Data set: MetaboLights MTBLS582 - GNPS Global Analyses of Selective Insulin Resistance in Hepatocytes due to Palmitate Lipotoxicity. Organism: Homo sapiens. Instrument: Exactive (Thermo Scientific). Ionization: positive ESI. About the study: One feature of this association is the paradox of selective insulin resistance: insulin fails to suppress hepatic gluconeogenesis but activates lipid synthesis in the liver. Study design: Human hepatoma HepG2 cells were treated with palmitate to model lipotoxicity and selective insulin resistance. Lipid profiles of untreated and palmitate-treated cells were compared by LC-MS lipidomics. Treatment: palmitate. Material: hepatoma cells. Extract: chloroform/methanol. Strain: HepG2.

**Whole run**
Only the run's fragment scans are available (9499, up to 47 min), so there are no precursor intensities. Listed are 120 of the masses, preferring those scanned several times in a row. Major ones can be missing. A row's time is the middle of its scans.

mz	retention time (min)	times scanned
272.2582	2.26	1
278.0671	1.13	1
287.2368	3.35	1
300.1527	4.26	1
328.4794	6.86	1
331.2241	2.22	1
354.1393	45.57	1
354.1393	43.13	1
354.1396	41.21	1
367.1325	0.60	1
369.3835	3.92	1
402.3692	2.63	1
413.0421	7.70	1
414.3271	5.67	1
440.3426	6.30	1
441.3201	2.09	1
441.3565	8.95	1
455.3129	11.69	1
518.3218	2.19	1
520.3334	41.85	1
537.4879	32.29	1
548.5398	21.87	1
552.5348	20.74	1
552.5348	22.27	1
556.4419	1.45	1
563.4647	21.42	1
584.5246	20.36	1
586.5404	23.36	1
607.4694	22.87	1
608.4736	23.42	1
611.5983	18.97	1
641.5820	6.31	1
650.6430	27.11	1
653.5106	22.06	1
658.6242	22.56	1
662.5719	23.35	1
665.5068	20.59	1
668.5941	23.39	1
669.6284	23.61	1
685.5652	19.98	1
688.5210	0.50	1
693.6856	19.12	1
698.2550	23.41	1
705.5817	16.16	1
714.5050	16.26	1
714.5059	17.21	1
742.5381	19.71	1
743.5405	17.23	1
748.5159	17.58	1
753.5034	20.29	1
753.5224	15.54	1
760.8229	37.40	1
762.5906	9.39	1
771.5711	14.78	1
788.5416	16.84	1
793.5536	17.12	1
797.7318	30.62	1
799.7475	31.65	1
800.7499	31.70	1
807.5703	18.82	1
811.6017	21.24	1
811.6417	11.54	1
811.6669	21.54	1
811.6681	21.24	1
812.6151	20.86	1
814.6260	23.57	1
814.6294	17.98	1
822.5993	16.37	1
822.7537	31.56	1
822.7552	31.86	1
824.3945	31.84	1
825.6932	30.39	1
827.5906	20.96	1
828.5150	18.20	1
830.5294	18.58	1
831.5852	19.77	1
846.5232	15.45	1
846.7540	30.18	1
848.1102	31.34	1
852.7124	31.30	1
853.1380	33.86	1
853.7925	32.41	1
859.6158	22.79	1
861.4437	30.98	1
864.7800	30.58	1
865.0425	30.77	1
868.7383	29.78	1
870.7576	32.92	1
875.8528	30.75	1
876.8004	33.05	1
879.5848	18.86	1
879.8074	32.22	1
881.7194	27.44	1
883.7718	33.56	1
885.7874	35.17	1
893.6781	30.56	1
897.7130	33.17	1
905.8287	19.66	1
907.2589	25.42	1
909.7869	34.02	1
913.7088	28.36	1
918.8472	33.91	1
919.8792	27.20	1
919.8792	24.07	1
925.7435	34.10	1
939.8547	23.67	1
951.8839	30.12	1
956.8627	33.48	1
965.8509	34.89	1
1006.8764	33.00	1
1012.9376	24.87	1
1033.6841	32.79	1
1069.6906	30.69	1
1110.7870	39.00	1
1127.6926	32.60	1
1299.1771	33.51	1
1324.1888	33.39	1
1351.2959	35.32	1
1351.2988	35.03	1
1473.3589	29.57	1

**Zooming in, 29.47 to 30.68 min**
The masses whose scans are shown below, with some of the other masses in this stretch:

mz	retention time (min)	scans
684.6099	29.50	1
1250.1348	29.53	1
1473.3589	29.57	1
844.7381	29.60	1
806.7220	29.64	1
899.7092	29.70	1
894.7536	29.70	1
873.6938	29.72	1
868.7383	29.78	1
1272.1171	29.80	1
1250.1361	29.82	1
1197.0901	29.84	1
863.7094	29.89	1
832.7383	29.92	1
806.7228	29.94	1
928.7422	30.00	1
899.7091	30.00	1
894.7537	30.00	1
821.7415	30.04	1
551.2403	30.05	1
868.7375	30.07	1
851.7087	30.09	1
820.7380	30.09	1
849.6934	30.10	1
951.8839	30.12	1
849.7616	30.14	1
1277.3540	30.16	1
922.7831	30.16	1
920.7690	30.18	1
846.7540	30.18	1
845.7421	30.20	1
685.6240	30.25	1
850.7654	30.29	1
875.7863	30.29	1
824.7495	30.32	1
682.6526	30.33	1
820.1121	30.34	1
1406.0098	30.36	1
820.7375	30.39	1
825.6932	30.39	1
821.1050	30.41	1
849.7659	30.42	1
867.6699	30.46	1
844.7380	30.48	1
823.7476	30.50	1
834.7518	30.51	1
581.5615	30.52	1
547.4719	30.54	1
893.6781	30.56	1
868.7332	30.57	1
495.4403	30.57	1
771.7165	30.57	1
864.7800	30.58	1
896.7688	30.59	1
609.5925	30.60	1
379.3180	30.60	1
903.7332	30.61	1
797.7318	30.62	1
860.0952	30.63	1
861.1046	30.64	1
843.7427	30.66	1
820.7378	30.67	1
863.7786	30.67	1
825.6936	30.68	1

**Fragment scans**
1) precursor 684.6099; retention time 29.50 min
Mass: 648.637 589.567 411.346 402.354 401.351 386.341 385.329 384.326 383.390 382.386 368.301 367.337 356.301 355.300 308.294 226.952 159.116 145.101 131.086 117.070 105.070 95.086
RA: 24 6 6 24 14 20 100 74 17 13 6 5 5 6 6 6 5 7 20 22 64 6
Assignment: Mass differences fit HCl to 648.637. Small ions: 131.086 C10H11+, 117.070 C9H9+, 105.070 C8H9+, 95.086 C7H11+.

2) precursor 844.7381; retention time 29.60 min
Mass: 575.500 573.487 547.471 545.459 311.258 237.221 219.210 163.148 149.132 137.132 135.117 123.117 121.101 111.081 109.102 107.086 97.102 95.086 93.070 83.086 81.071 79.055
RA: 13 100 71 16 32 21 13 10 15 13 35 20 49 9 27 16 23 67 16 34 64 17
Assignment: [M+NH4]+ of TG 50:4, C53H94O6 (rule-based lipid annotation).
Annotated peaks: 545.459: C35H61O4+ | 163.148: C12H19+ | 149.132: C11H17+ | 137.132: C10H17+ | 135.117: C10H15+ | 123.117: C9H15+ | 121.101: C9H13+ | 111.081: C7H11O+ | 109.102: C8H13+ | 107.086: C8H11+ | 97.102: C7H13+ | 95.086: C7H11+ | 93.070: C7H9+ | 83.086: C6H11+ | 81.071: C6H9+ | 79.055: C6H7+

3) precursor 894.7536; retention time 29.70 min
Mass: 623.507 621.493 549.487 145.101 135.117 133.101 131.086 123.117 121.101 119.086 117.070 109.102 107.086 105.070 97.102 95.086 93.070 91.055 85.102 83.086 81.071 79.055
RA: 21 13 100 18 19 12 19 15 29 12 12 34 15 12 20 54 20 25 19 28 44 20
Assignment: Lipid: TG 54:7 (C57H96O6, [M+NH4]+).
Annotated peaks: 623.507: C41H67O4+ | 145.101: C11H13+ | 135.117: C10H15+ | 133.101: C10H13+ | 131.086: C10H11+ | 123.117: C9H15+ | 121.101: C9H13+ | 119.086: C9H11+ | 117.070: C9H9+ | 109.102: C8H13+ | 107.086: C8H11+ | 105.070: C8H9+ | 97.102: C7H13+ | 95.086: C7H11+ | 93.070: C7H9+ | 91.055: C7H7+ | 85.102: C6H13+ | 83.086: C6H11+ | 81.071: C6H9+ | 79.055: C6H7+

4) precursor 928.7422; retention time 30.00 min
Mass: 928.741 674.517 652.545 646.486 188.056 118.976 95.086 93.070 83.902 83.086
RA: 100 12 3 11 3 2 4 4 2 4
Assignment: Small ions: 95.086 C7H11+, 93.070 C7H9+, 83.086 C6H11+.

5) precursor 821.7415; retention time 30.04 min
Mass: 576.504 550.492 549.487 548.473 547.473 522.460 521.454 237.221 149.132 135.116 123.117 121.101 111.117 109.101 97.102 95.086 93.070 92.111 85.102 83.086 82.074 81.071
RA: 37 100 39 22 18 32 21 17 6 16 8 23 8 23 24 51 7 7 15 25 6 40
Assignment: The ion is C51H98NO6+. Class: Glycerolipids. The selected precursor is its M+1 isotope peak.

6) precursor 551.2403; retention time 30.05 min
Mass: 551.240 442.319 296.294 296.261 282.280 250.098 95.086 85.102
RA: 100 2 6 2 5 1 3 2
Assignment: Small ions: 95.086 C7H11+, 85.102 C6H13+.

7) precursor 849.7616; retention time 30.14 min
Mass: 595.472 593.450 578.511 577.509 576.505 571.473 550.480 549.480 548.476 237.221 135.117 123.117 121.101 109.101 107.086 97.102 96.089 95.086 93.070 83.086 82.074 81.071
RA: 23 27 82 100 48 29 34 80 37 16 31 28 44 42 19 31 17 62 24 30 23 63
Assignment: Small ions: 121.101 C9H13+, 109.101 C8H13+, 107.086 C8H11+, 97.102 C7H13+, 95.086 C7H11+, 93.070 C7H9+, 83.086 C6H11+, 81.071 C6H9+.

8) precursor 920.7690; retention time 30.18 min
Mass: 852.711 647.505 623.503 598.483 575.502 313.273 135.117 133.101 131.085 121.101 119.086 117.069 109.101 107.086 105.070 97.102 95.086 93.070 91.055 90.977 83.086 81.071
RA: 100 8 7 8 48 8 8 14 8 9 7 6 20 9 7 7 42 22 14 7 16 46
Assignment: The ion is C59H102NO6+. Class: Glycerolipids.
Annotated peaks: 852.711: C54H94NO6+ | 647.505: C43H67O4+ | 135.117: C10H15+ | 133.101: C10H13+ | 131.085: C10H11+ | 121.101: C9H13+ | 119.086: C9H11+ | 117.069: C9H9+ | 109.101: C8H13+ | 107.086: C8H11+ | 105.070: C8H9+ | 97.102: C7H13+ | 95.086: C7H11+ | 93.070: C7H9+ | 91.055: C7H7+ | 83.086: C6H11+ | 81.071: C6H9+

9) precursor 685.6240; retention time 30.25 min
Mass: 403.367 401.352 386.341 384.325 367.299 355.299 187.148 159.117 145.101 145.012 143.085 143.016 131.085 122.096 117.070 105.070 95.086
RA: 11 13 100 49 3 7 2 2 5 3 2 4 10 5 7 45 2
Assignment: Best ion formula, uncertain: C44H81N2O3+.

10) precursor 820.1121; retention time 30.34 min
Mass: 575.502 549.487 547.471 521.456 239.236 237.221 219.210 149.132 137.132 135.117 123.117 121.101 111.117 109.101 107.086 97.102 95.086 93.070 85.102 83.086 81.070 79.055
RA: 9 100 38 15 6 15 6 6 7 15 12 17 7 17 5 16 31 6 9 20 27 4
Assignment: Small ions: 123.117 C9H15+, 121.101 C9H13+, 111.117 C8H15+, 109.101 C8H13+, 107.086 C8H11+, 97.102 C7H13+, 95.086 C7H11+, 93.070 C7H9+, 85.102 C6H13+, 83.086 C6H11+, 81.070 C6H9+.

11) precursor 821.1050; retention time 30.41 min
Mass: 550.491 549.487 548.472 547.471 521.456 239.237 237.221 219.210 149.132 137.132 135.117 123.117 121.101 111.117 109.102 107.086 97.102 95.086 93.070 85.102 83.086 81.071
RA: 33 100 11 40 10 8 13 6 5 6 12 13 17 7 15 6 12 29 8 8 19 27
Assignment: Small ions: 123.117 C9H15+, 121.101 C9H13+, 111.117 C8H15+, 109.102 C8H13+, 107.086 C8H11+, 97.102 C7H13+, 95.086 C7H11+, 93.070 C7H9+, 85.102 C6H13+, 83.086 C6H11+, 81.071 C6H9+.

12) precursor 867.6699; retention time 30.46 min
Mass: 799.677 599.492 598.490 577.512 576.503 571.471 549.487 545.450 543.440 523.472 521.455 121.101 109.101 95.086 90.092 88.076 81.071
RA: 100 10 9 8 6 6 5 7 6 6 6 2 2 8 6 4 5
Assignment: Small ions: 95.086 C7H11+, 90.092 C4H12NO+, 81.071 C6H9+.

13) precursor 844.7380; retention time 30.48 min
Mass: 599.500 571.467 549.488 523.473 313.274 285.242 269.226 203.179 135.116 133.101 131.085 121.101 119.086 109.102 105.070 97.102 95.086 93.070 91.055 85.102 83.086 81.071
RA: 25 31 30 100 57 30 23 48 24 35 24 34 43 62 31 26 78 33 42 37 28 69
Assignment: Likely formula C53H94O6 ([M+NH4]+, ion C53H98NO6+). Class: Glycerolipids.
Annotated peaks: 549.488: C35H65O4+ | 523.473: C33H63O4+ | 135.116: C10H15+ | 133.101: C10H13+ | 131.085: C10H11+ | 121.101: C9H13+ | 119.086: C9H11+ | 109.102: C8H13+ | 105.070: C8H9+ | 97.102: C7H13+ | 95.086: C7H11+ | 93.070: C7H9+ | 91.055: C7H7+ | 85.102: C6H13+ | 83.086: C6H11+ | 81.071: C6H9+

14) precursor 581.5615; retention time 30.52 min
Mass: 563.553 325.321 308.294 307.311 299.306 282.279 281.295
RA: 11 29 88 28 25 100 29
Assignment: Likely formula C36H72N2O3 ([M+H]+, ion C36H73N2O3+).

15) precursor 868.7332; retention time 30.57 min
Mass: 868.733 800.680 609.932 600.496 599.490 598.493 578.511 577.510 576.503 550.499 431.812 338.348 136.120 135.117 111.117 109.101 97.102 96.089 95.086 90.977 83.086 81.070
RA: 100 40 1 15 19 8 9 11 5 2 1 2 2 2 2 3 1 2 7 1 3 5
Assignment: Small ions: 109.101 C8H13+, 95.086 C7H11+, 83.086 C6H11+, 81.070 C6H9+.

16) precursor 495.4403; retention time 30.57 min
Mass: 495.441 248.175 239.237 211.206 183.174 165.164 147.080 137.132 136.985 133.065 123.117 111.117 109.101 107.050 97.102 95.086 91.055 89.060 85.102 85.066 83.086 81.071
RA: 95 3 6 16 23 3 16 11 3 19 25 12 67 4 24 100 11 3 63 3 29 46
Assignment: Best ion formula, uncertain: C31H59O4+.
Annotated peaks: 495.441: C31H59O4+ (precursor) | 211.206: C14H27O+ | 183.174: C12H23O+ | 147.080: C10H11O+ | 137.132: C10H17+ | 133.065: C9H9O+ | 123.117: C9H15+ | 111.117: C8H15+ | 109.101: C8H13+ | 97.102: C7H13+ | 95.086: C7H11+ | 91.055: C7H7+ | 85.102: C6H13+ | 83.086: C6H11+ | 81.071: C6H9+

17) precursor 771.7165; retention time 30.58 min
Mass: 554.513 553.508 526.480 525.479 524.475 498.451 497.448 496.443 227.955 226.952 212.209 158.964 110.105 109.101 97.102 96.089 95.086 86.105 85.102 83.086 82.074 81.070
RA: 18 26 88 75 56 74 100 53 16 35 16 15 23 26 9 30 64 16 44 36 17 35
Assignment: Small ions: 109.101 C8H13+, 97.102 C7H13+, 95.086 C7H11+, 85.102 C6H13+, 83.086 C6H11+, 81.070 C6H9+.

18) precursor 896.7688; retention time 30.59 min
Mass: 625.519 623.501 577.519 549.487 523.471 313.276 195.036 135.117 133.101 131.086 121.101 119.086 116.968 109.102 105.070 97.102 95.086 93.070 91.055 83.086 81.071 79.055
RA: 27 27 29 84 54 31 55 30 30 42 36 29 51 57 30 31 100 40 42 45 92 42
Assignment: Best ion formula, uncertain: C57H102NO6+.
Annotated peaks: 135.117: C10H15+ | 133.101: C10H13+ | 131.086: C10H11+ | 121.101: C9H13+ | 119.086: C9H11+ | 109.102: C8H13+ | 105.070: C8H9+ | 97.102: C7H13+ | 95.086: C7H11+ | 93.070: C7H9+ | 91.055: C7H7+ | 83.086: C6H11+ | 81.071: C6H9+ | 79.055: C6H7+

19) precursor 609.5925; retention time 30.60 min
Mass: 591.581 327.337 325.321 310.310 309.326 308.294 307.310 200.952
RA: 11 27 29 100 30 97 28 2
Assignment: The ion is C38H77N2O3+.

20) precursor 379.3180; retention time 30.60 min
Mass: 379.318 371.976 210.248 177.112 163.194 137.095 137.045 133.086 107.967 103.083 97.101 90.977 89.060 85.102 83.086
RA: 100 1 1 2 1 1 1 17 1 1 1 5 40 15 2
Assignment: Best ion formula, uncertain: C22H44NaO3+.
Annotated peaks: 379.318: C22H44NaO3+ (precursor) | 85.102: C6H13+ | 83.086: C6H11+

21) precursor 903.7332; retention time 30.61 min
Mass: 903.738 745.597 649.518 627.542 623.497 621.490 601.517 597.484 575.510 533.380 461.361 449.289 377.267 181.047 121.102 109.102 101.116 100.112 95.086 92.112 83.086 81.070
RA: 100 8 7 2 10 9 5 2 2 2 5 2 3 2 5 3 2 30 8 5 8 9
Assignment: Small ions: 121.102 C9H13+, 109.102 C8H13+, 100.112 C6H14N+, 95.086 C7H11+, 83.086 C6H11+, 81.070 C6H9+.

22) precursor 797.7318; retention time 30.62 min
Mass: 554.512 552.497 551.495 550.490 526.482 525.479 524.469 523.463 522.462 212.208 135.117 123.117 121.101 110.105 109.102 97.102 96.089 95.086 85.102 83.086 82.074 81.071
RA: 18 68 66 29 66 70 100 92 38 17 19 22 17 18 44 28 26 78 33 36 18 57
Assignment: Small ions: 123.117 C9H15+, 121.101 C9H13+, 109.102 C8H13+, 97.102 C7H13+, 95.086 C7H11+, 85.102 C6H13+, 83.086 C6H11+, 81.071 C6H9+.

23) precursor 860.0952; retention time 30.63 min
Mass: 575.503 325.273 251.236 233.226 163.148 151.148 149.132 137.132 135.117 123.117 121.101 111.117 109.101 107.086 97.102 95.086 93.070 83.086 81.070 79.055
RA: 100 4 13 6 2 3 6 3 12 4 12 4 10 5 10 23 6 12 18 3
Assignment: Small ions: 121.101 C9H13+, 109.101 C8H13+, 107.086 C8H11+, 97.102 C7H13+, 95.086 C7H11+, 93.070 C7H9+, 83.086 C6H11+, 81.070 C6H9+.

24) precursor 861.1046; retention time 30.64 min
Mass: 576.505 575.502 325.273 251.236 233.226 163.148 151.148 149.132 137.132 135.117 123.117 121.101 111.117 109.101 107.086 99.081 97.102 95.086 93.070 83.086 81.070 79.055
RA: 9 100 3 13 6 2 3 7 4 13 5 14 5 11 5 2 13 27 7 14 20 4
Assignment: Small ions: 121.101 C9H13+, 109.101 C8H13+, 97.102 C7H13+, 95.086 C7H11+, 93.070 C7H9+, 83.086 C6H11+, 81.070 C6H9+.

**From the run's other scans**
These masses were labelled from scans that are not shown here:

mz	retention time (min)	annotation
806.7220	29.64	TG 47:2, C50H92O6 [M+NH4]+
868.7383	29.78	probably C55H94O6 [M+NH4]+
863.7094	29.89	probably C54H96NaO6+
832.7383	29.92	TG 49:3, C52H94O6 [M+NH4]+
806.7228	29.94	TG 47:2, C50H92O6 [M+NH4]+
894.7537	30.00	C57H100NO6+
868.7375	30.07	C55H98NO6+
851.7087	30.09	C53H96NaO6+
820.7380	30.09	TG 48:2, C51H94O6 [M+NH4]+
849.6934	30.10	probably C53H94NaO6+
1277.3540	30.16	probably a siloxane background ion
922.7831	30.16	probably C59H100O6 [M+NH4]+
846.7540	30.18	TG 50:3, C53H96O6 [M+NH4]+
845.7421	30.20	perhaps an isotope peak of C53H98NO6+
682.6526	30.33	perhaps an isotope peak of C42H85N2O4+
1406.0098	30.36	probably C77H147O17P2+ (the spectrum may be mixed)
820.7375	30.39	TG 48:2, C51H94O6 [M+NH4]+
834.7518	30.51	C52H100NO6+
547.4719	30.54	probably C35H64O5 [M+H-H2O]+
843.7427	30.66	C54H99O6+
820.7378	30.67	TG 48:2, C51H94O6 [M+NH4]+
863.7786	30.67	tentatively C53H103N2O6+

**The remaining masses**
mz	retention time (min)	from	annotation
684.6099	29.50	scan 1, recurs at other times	not assigned (perhaps background, or a peak's tail)
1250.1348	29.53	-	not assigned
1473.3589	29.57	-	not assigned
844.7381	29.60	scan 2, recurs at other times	TG 50:4, C53H94O6 [M+NH4]+ (perhaps background, or a peak's tail)
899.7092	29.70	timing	probably [M+Na]+ of the molecule that gives 894.7536 (TG 54:7)
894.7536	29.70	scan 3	TG 54:7, C57H96O6 [M+NH4]+
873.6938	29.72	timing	probably [M+Na]+ of the molecule that gives 868.7383 (C55H94O6)
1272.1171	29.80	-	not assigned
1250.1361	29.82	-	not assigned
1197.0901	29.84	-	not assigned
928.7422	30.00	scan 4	not assigned
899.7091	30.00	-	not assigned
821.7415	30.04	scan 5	perhaps an isotope peak of C51H98NO6+
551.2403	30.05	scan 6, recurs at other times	not assigned (perhaps background, or a peak's tail)
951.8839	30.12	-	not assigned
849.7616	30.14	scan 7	not assigned
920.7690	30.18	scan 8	C59H102NO6+
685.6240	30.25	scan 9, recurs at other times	tentatively C44H81N2O3+ (perhaps background, or a peak's tail)
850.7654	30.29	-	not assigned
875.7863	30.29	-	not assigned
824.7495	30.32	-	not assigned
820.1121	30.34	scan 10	not assigned
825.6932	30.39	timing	probably [M+Na]+ of the molecule that gives 820.7375 (TG 48:2)
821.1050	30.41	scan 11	not assigned
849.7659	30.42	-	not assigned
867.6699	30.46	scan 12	not assigned
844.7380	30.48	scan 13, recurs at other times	probably C53H94O6 [M+NH4]+ (perhaps background, or a peak's tail)
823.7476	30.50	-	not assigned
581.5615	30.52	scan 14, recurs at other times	probably C36H72N2O3 [M+H]+ (perhaps background, or a peak's tail)
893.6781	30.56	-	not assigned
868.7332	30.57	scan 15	not assigned
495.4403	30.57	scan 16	tentatively C31H59O4+
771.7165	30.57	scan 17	not assigned
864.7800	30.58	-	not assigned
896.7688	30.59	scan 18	tentatively C57H102NO6+
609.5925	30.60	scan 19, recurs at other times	probably C38H77N2O3+ (perhaps background, or a peak's tail)
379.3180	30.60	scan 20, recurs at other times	tentatively C22H44NaO3+ (perhaps background, or a peak's tail)
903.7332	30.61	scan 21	not assigned
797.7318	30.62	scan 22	not assigned
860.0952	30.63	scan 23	not assigned
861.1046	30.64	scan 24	not assigned
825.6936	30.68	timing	probably [M+Na]+ of the molecule that gives 820.7378 (TG 48:2)

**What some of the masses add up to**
- At 29.70 min, 2 masses probably come from one molecule, TG 54:7 (C57H96O6): 894.7536 [M+NH4]+ and 899.7092 [M+Na]+.
- At 29.78 min, 2 masses probably come from one molecule, C55H94O6: 868.7383 [M+NH4]+ and 873.6938 [M+Na]+.
- At 30.39 min, 2 masses probably come from one molecule, TG 48:2 (C51H94O6): 820.7375 [M+NH4]+ and 825.6932 [M+Na]+.
- At 30.67 min, 2 masses probably come from one molecule, TG 48:2 (C51H94O6): 820.7378 [M+NH4]+ and 825.6936 [M+Na]+.